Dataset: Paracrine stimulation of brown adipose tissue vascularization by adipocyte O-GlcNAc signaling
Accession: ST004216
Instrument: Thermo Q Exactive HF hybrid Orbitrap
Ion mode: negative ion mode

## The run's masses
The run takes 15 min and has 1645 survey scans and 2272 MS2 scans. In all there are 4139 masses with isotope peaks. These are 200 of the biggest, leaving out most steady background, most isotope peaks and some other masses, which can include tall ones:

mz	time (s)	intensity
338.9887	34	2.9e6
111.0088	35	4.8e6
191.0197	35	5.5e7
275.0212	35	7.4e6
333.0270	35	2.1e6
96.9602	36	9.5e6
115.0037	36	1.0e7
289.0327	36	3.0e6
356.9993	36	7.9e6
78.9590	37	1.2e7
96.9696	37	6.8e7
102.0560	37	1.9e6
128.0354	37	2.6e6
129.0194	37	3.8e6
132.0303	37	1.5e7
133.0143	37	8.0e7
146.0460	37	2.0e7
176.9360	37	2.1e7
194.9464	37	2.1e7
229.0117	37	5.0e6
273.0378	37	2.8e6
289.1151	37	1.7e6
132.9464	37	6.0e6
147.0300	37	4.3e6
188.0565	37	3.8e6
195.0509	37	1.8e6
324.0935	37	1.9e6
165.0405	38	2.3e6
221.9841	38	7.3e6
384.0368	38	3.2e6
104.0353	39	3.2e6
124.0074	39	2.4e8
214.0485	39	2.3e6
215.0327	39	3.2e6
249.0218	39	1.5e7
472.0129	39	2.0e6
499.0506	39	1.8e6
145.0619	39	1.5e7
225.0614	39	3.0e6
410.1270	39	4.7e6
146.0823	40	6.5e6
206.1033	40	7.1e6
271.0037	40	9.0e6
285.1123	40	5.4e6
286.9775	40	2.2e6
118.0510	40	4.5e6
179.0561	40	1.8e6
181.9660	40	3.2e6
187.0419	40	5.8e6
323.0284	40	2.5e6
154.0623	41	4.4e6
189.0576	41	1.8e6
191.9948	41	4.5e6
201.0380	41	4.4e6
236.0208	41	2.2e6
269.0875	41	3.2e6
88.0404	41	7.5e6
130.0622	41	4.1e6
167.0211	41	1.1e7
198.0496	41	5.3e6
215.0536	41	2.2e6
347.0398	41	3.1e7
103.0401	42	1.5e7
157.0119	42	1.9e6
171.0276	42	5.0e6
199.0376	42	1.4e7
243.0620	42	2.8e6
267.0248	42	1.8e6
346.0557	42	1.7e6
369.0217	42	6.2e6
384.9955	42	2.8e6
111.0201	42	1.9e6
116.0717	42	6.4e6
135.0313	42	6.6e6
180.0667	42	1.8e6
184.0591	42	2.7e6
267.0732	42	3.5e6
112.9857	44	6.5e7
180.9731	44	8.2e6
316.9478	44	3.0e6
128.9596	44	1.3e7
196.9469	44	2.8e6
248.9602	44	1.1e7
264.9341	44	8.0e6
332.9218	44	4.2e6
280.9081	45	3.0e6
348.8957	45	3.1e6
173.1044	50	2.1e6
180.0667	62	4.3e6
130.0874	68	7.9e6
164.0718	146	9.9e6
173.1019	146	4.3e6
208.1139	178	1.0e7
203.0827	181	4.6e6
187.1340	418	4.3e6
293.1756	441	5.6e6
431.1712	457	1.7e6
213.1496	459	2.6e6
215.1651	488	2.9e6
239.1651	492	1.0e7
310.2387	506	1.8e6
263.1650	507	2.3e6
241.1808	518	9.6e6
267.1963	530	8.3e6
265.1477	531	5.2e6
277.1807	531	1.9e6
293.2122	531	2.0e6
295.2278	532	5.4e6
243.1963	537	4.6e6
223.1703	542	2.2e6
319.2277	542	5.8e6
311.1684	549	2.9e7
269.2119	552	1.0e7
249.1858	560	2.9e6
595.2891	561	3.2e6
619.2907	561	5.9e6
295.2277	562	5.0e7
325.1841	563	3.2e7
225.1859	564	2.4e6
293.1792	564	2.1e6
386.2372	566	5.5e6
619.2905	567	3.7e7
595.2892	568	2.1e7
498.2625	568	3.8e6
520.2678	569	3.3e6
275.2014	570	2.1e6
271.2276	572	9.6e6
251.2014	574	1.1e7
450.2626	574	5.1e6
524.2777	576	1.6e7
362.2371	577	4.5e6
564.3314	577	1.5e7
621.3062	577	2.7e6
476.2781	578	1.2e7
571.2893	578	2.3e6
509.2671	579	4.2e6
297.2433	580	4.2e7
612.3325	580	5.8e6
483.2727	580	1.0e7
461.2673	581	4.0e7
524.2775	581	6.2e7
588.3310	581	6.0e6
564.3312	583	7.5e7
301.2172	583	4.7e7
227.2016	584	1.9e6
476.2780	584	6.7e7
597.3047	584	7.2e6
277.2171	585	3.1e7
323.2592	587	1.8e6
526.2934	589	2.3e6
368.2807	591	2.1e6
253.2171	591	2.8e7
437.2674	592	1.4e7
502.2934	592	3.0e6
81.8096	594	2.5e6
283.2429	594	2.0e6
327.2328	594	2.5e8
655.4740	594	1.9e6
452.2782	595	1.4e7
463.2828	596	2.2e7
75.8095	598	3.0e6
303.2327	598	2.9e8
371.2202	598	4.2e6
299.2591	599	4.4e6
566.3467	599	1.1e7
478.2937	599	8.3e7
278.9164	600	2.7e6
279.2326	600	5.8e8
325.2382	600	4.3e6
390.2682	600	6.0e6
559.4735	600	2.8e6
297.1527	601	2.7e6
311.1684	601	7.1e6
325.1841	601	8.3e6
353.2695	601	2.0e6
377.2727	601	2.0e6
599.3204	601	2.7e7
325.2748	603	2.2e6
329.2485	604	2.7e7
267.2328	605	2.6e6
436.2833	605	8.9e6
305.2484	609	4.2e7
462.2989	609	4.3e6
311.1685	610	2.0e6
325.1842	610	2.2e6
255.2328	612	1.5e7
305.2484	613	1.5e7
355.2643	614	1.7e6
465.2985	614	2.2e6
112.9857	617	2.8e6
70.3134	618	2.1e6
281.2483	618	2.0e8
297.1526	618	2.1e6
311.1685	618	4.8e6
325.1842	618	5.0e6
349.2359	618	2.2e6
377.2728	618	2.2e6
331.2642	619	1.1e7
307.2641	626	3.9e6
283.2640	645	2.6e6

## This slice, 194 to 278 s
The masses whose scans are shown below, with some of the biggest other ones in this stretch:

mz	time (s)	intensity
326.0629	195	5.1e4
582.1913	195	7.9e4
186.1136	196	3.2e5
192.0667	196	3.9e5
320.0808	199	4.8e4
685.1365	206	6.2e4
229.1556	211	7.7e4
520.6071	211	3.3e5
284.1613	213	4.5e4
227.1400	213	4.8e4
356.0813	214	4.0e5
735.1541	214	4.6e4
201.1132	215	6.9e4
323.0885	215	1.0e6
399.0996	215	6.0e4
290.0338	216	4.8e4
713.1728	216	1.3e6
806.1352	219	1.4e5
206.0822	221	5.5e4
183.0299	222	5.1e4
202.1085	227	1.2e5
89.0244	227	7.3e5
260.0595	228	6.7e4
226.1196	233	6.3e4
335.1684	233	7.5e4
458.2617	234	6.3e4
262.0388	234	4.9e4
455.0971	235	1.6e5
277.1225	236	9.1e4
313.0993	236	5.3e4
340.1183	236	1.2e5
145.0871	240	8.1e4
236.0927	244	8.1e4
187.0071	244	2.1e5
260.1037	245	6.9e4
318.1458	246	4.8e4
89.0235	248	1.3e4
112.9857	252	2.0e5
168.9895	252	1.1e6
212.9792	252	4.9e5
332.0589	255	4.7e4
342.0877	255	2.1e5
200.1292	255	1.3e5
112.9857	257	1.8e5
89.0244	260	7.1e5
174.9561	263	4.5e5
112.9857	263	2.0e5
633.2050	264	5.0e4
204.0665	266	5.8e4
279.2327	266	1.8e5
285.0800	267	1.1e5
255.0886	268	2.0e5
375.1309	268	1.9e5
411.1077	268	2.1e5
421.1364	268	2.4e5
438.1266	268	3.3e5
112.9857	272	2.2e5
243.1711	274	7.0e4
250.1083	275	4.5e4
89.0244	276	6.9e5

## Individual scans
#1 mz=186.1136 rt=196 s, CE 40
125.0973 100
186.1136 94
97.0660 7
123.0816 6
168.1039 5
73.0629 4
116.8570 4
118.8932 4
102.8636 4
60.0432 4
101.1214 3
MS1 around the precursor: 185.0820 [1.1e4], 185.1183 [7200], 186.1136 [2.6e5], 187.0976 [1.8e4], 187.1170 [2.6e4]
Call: [M-H]- of C9H17NO3; best candidate, uncertain: 9-amino-9-oxononanoic acid, NC(=O)CCCCCCCC(=O)O. (p = 0.59).
Peak formulas, by exact mass:
186.1136 = C9H16NO3- (precursor)
168.1039 = C9H14NO2- (H2O lost)
125.0973 = C8H13O- (CH3NO2 lost)
123.0816 = C8H11O- (CH5NO2 lost)
97.0660 = C6H9O- (C3H7NO2 lost)
Possible structures for C9H17NO3 [M-H]- (probability):
9-amino-9-oxononanoic acid, NC(=O)CCCCCCCC(=O)O, p=0.59
8-amino-2-methyl-8-oxooctanoic acid, CC(CCCCCC(N)=O)C(=O)O, p=0.04
not listed, p=0.37

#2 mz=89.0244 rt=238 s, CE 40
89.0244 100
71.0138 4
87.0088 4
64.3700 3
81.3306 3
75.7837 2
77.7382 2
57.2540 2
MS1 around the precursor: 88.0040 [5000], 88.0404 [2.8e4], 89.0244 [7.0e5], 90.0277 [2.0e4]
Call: The ion is C3H5O3-. This scan alone may not settle the call.

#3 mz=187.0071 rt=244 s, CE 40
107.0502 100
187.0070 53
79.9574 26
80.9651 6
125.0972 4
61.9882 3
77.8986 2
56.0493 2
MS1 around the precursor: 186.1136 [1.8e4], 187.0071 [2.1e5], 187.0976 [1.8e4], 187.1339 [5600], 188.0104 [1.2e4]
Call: Likely p-Cresol sulfate, Cc1ccc(OS(=O)(=O)O)cc1 (C7H8O4S, [M-H]-). (p = 0.73).
Peak formulas, by exact mass:
187.0070 = C7H7O4S- (precursor)
107.0502 = C7H7O- (SO3 lost)
80.9651 = HO3S-
Possible structures for C7H8O4S [M-H]- (probability):
p-Cresol sulfate, Cc1ccc(OS(=O)(=O)O)cc1, p=0.73
o-cresol sulfate, Cc1ccccc1OS(=O)(=O)O, p=0.05
not listed, p=0.22

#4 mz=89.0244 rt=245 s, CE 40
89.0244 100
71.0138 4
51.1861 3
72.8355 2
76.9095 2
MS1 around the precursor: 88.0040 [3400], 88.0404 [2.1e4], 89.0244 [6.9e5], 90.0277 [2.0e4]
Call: The ion is C3H5O3-.

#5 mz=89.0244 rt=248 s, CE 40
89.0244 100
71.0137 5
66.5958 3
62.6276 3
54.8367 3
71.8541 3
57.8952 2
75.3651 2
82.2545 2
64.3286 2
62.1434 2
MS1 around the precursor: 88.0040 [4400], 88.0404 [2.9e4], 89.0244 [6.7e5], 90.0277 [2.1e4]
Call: The ion is C3H5O3-. This scan alone may not settle the call.

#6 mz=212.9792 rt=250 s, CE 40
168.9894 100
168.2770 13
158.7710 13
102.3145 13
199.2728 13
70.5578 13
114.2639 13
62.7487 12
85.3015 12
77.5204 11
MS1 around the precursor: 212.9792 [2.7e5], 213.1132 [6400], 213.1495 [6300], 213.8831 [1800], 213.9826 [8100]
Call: Ion formula probably C4F7O2-. This scan alone may not settle the call. Some main peaks are unassigned, so the spectrum may be mixed.

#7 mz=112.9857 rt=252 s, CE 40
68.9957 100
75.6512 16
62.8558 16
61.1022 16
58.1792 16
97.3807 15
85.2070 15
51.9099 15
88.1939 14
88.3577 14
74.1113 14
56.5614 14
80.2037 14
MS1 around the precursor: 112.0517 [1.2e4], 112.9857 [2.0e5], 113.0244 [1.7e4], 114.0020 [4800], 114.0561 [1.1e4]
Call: Tentatively Trifluoroacetic acid, O=C(O)C(F)(F)F or a related isomer (C2HF3O2, [M-H]-). Some main peaks are unassigned, so the spectrum may be mixed.

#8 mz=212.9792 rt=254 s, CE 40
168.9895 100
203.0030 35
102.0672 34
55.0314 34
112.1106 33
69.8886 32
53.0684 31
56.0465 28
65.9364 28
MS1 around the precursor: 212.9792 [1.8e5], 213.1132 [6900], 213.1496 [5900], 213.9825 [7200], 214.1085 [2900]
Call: [M-H]- of C4HF7O2; best candidate, uncertain: PFBA, O=C(O)C(F)(F)C(F)(F)C(F)(F)F. Some main peaks are unassigned, so the spectrum may be mixed.

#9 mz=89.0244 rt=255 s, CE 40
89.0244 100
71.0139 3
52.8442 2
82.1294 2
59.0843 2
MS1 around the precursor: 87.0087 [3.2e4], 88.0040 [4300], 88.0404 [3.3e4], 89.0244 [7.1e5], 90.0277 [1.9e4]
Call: The ion is C3H5O3-. This scan alone may not settle the call.

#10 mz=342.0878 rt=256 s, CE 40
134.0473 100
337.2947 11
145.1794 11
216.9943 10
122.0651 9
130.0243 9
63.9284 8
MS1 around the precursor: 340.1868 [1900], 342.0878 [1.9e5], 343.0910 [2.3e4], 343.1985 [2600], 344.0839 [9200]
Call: Ion formula probably C12H16N5O5S-. (p = 0.66).
Peak formulas, by exact mass:
134.0473 = C5H4N5-
122.0651 = C4H12NOS-

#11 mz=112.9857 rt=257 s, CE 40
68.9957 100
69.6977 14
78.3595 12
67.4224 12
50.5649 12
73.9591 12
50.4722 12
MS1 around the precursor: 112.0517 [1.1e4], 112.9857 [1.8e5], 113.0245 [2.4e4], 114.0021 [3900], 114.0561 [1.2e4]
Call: [M-H]- of C2HF3O2; best candidate, uncertain: Trifluoroacetic acid, O=C(O)C(F)(F)F. This scan alone may not settle the call. (p = 0.54).
Peak formulas, by exact mass:
68.9957 = CF3- (CO2 lost)
Possible structures for C2HF3O2 [M-H]- (probability):
Trifluoroacetic acid, O=C(O)C(F)(F)F, p=0.54
2,2-difluoro-2-hydroxyacetyl fluoride, O=C(F)C(O)(F)F, p=0.12
3,3,4-trifluorodioxetane, FC1OOC1(F)F, p=0.05
not listed, p=0.29

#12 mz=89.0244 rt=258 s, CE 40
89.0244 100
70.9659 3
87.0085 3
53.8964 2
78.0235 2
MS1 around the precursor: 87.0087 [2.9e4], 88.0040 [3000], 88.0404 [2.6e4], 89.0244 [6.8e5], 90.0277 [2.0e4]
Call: Likely formula C3H6O3 ([M-H]-, ion C3H5O3-).

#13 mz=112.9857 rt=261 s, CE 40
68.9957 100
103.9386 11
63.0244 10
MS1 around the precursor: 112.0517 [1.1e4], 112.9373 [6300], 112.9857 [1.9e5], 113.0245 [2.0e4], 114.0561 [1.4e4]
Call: [M-H]- of C2HF3O2; best candidate, uncertain: Trifluoroacetic acid, O=C(O)C(F)(F)F. (p = 0.60). Likely class: Carboxylic acids and derivatives.
Peak formulas, by exact mass:
68.9957 = CF3- (CO2 lost)
Possible structures for C2HF3O2 [M-H]- (probability):
Trifluoroacetic acid, O=C(O)C(F)(F)F, p=0.60
2,2-difluoro-2-hydroxyacetyl fluoride, O=C(F)C(O)(F)F, p=0.11
3,3,4-trifluorodioxetane, FC1OOC1(F)F, p=0.04
not listed, p=0.25

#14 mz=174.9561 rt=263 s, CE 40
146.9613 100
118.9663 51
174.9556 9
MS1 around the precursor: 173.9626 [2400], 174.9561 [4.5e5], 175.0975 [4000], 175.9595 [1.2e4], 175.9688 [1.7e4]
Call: Reads as calcium adduct ion (CaC3H3O6-). (p = 0.89)

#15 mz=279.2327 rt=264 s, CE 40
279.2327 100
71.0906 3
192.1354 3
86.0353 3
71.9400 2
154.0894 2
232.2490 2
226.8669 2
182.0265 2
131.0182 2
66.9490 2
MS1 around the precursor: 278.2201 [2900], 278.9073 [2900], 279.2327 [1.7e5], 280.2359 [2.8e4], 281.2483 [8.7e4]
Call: Ion formula probably C18H31O2-.

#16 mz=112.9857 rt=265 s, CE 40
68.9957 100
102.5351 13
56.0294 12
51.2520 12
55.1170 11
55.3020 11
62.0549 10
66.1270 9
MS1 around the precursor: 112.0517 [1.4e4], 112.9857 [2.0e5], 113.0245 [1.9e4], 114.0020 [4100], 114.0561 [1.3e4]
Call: [M-H]- of C2HF3O2; best candidate, uncertain: Trifluoroacetic acid, O=C(O)C(F)(F)F. (p = 0.60).
Peak formulas, by exact mass:
68.9957 = CF3- (CO2 lost)
Possible structures for C2HF3O2 [M-H]- (probability):
Trifluoroacetic acid, O=C(O)C(F)(F)F, p=0.60
2,2-difluoro-2-hydroxyacetyl fluoride, O=C(F)C(O)(F)F, p=0.11
3,3,4-trifluorodioxetane, FC1OOC1(F)F, p=0.05
not listed, p=0.24

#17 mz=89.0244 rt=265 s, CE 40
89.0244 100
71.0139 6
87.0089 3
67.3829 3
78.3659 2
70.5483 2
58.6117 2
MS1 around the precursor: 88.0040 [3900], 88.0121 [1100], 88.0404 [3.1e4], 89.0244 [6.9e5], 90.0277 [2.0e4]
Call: The ion is C3H5O3-. This scan alone may not settle the call.

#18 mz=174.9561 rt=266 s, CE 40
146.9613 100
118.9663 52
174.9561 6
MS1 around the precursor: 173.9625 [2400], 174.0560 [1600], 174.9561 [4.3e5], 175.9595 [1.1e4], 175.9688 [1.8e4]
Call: Reads as inorganic or metal-containing ion. This scan alone may not settle the call. (p = 0.74)

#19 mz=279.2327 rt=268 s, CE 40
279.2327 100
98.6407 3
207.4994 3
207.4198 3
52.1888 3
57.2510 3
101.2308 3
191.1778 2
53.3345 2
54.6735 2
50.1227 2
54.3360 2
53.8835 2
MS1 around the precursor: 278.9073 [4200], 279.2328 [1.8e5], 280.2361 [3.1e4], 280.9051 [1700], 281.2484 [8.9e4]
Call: Ion formula probably C18H31O2-. This scan alone may not settle the call.

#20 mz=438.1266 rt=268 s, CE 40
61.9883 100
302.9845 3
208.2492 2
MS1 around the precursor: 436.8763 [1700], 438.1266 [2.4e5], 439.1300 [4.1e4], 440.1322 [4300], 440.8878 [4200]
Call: Candidate ion formulas, none certain: C16H24NO13- 0.50. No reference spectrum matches.

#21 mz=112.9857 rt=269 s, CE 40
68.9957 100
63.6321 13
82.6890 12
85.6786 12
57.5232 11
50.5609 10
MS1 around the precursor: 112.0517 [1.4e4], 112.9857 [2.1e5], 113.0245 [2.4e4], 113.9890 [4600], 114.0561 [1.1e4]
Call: Likely Trifluoroacetic acid, O=C(O)C(F)(F)F (C2HF3O2, [M-H]-). This scan alone may not settle the call. (p = 0.77).
Peak formulas, by exact mass:
68.9957 = CF3- (CO2 lost)
Possible structures for C2HF3O2 [M-H]- (probability):
Trifluoroacetic acid, O=C(O)C(F)(F)F, p=0.77
not listed, p=0.23

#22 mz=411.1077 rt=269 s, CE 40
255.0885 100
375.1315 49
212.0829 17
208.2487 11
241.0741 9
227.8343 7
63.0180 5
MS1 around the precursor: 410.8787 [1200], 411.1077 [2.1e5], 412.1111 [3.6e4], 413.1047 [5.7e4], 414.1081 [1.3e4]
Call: Likely Riboflavin, Cc1cc2nc3c(=O)[nH]c(=O)nc-3n(CC(O)C(O)C(O)CO)c2cc1C (C17H20N4O6, [M+Cl]-). (p = 0.73).
Peak formulas, by exact mass:
375.1315 = C17H19N4O6- (HCl lost)
212.0829 = C12H10N3O-
Possible structures for C17H20N4O6 [M+Cl]- (probability):
Riboflavin, Cc1cc2nc3c(=O)[nH]c(=O)nc-3n(CC(O)C(O)C(O)CO)c2cc1C, p=0.73
Cc1cc2nc(-c3nnco3)c(=O)n(CC(O)C(O)C(O)CO)c2cc1C, p=0.07
Cc1cc(CC(O)C(O)C(O)CO)c2nc3[nH]c(=O)[nH]c(=O)c3nc2c1C, p=0.05
Cc1cc2nc3[nH]c(=O)n(CC(O)C(O)C(O)CO)c(=O)c3nc2cc1C, p=0.05
Cc1cccc2c1nc1c(=O)n(C)c(=O)nc-1n2CC(O)C(O)C(O)CO, p=0.04
not listed, p=0.06

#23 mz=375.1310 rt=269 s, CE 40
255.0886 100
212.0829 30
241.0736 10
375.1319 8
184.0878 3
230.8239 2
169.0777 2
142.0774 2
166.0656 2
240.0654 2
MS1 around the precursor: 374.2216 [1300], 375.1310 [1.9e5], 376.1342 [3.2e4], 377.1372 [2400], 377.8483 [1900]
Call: Comes out with scan 22, and the two masses fit one molecule, C17H20N4O6, as [M+Cl]- there and [M-H]- here. [M-H]- of Riboflavin (C17H20N4O6); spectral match. Cc1cc2nc3c(=O)[nH]c(=O)nc-3n(CC(O)C(O)C(O)CO)c2cc1C.
Peak formulas, by exact mass:
375.1319 = C17H19N4O6- (precursor)
241.0736 = C12H9N4O2-
212.0829 = C12H10N3O-
184.0878 = C11H10N3-

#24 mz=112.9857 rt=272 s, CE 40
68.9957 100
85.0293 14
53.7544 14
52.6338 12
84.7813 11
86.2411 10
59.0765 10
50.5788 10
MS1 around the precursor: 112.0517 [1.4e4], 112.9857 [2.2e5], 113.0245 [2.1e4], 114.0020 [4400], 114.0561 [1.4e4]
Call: [M-H]- of C2HF3O2; best candidate, uncertain: Trifluoroacetic acid, O=C(O)C(F)(F)F. (p = 0.60). Likely class: Carboxylic acids and derivatives.
Peak formulas, by exact mass:
68.9957 = CF3- (CO2 lost)
Possible structures for C2HF3O2 [M-H]- (probability):
Trifluoroacetic acid, O=C(O)C(F)(F)F, p=0.60
2,2-difluoro-2-hydroxyacetyl fluoride, O=C(F)C(O)(F)F, p=0.11
3,3,4-trifluorodioxetane, FC1OOC1(F)F, p=0.05
not listed, p=0.24

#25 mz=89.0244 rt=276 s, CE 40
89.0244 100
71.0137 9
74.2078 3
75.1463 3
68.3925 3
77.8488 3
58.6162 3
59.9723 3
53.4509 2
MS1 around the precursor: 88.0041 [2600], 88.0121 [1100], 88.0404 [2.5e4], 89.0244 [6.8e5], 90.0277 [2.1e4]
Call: The ion is C3H5O3-. This scan alone may not settle the call.

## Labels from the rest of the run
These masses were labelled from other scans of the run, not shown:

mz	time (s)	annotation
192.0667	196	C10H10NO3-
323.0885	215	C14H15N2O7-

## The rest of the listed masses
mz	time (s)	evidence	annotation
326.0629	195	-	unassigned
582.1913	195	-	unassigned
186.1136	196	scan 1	tentatively 9-amino-9-oxononanoic acid, C9H17NO3 [M-H]-
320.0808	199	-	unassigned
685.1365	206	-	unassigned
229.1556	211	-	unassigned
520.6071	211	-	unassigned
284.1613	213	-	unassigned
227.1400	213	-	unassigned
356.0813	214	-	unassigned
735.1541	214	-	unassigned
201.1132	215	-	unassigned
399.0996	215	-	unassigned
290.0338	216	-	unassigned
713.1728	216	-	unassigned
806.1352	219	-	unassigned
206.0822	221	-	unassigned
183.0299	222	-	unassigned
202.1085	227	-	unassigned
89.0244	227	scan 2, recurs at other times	probably C3H5O3- (perhaps background, or a peak's tail)
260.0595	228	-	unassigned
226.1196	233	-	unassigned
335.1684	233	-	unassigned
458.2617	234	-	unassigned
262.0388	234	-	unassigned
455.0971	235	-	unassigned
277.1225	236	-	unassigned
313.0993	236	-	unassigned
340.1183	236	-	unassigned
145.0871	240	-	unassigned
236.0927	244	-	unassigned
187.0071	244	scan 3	likely p-Cresol sulfate, C7H8O4S [M-H]-
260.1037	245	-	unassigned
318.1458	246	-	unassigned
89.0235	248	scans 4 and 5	probably C3H5O3-
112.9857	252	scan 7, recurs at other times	tentatively Trifluoroacetic acid or an isomer, C2HF3O2 [M-H]- (the spectrum may be mixed), usually a lab contaminant (perhaps background, or a peak's tail)
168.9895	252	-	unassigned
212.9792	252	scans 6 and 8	tentatively PFBA, C4HF7O2 [M-H]- (the spectrum may be mixed), usually a lab contaminant
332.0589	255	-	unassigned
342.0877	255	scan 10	tentatively C12H16N5O5S-
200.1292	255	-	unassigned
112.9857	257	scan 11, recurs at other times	tentatively Trifluoroacetic acid, C2HF3O2 [M-H]-, usually a lab contaminant (perhaps background, or a peak's tail)
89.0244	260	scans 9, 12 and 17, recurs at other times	probably C3H6O3 [M-H]- (perhaps background, or a peak's tail)
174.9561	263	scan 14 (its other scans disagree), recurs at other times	probably a calcium adduct ion (perhaps background, or a peak's tail)
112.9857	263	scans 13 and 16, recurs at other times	tentatively Trifluoroacetic acid, C2HF3O2 [M-H]-, usually a lab contaminant (perhaps background, or a peak's tail)
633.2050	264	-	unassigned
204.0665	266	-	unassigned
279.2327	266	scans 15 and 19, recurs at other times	tentatively C18H31O2- (perhaps background, or a peak's tail)
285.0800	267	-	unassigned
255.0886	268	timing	probably an in-source fragment of the molecule that gives 411.1077 (likely Riboflavin)
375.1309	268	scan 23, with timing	probably [M-H]- of the molecule that gives 411.1077 (likely Riboflavin)
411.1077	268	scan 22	likely Riboflavin, C17H20N4O6 [M+Cl]-
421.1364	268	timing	probably [M+HCOO]- of the molecule that gives 411.1077 (likely Riboflavin)
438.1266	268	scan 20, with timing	probably [M+NO3]- of the molecule that gives 411.1077 (likely Riboflavin)
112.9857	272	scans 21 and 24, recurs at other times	likely Trifluoroacetic acid, C2HF3O2 [M-H]-, usually a lab contaminant (perhaps background, or a peak's tail)
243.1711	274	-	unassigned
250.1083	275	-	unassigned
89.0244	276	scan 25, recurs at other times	probably C3H5O3- (perhaps background, or a peak's tail)

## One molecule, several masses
- At 268 s, 5 masses probably come from one molecule, likely Riboflavin (C17H20N4O6): 411.1077 [M+Cl]-, 375.1309 [M-H]-, 421.1364 [M+HCOO]-, 438.1266 [M+NO3]- and 255.0886 fragment.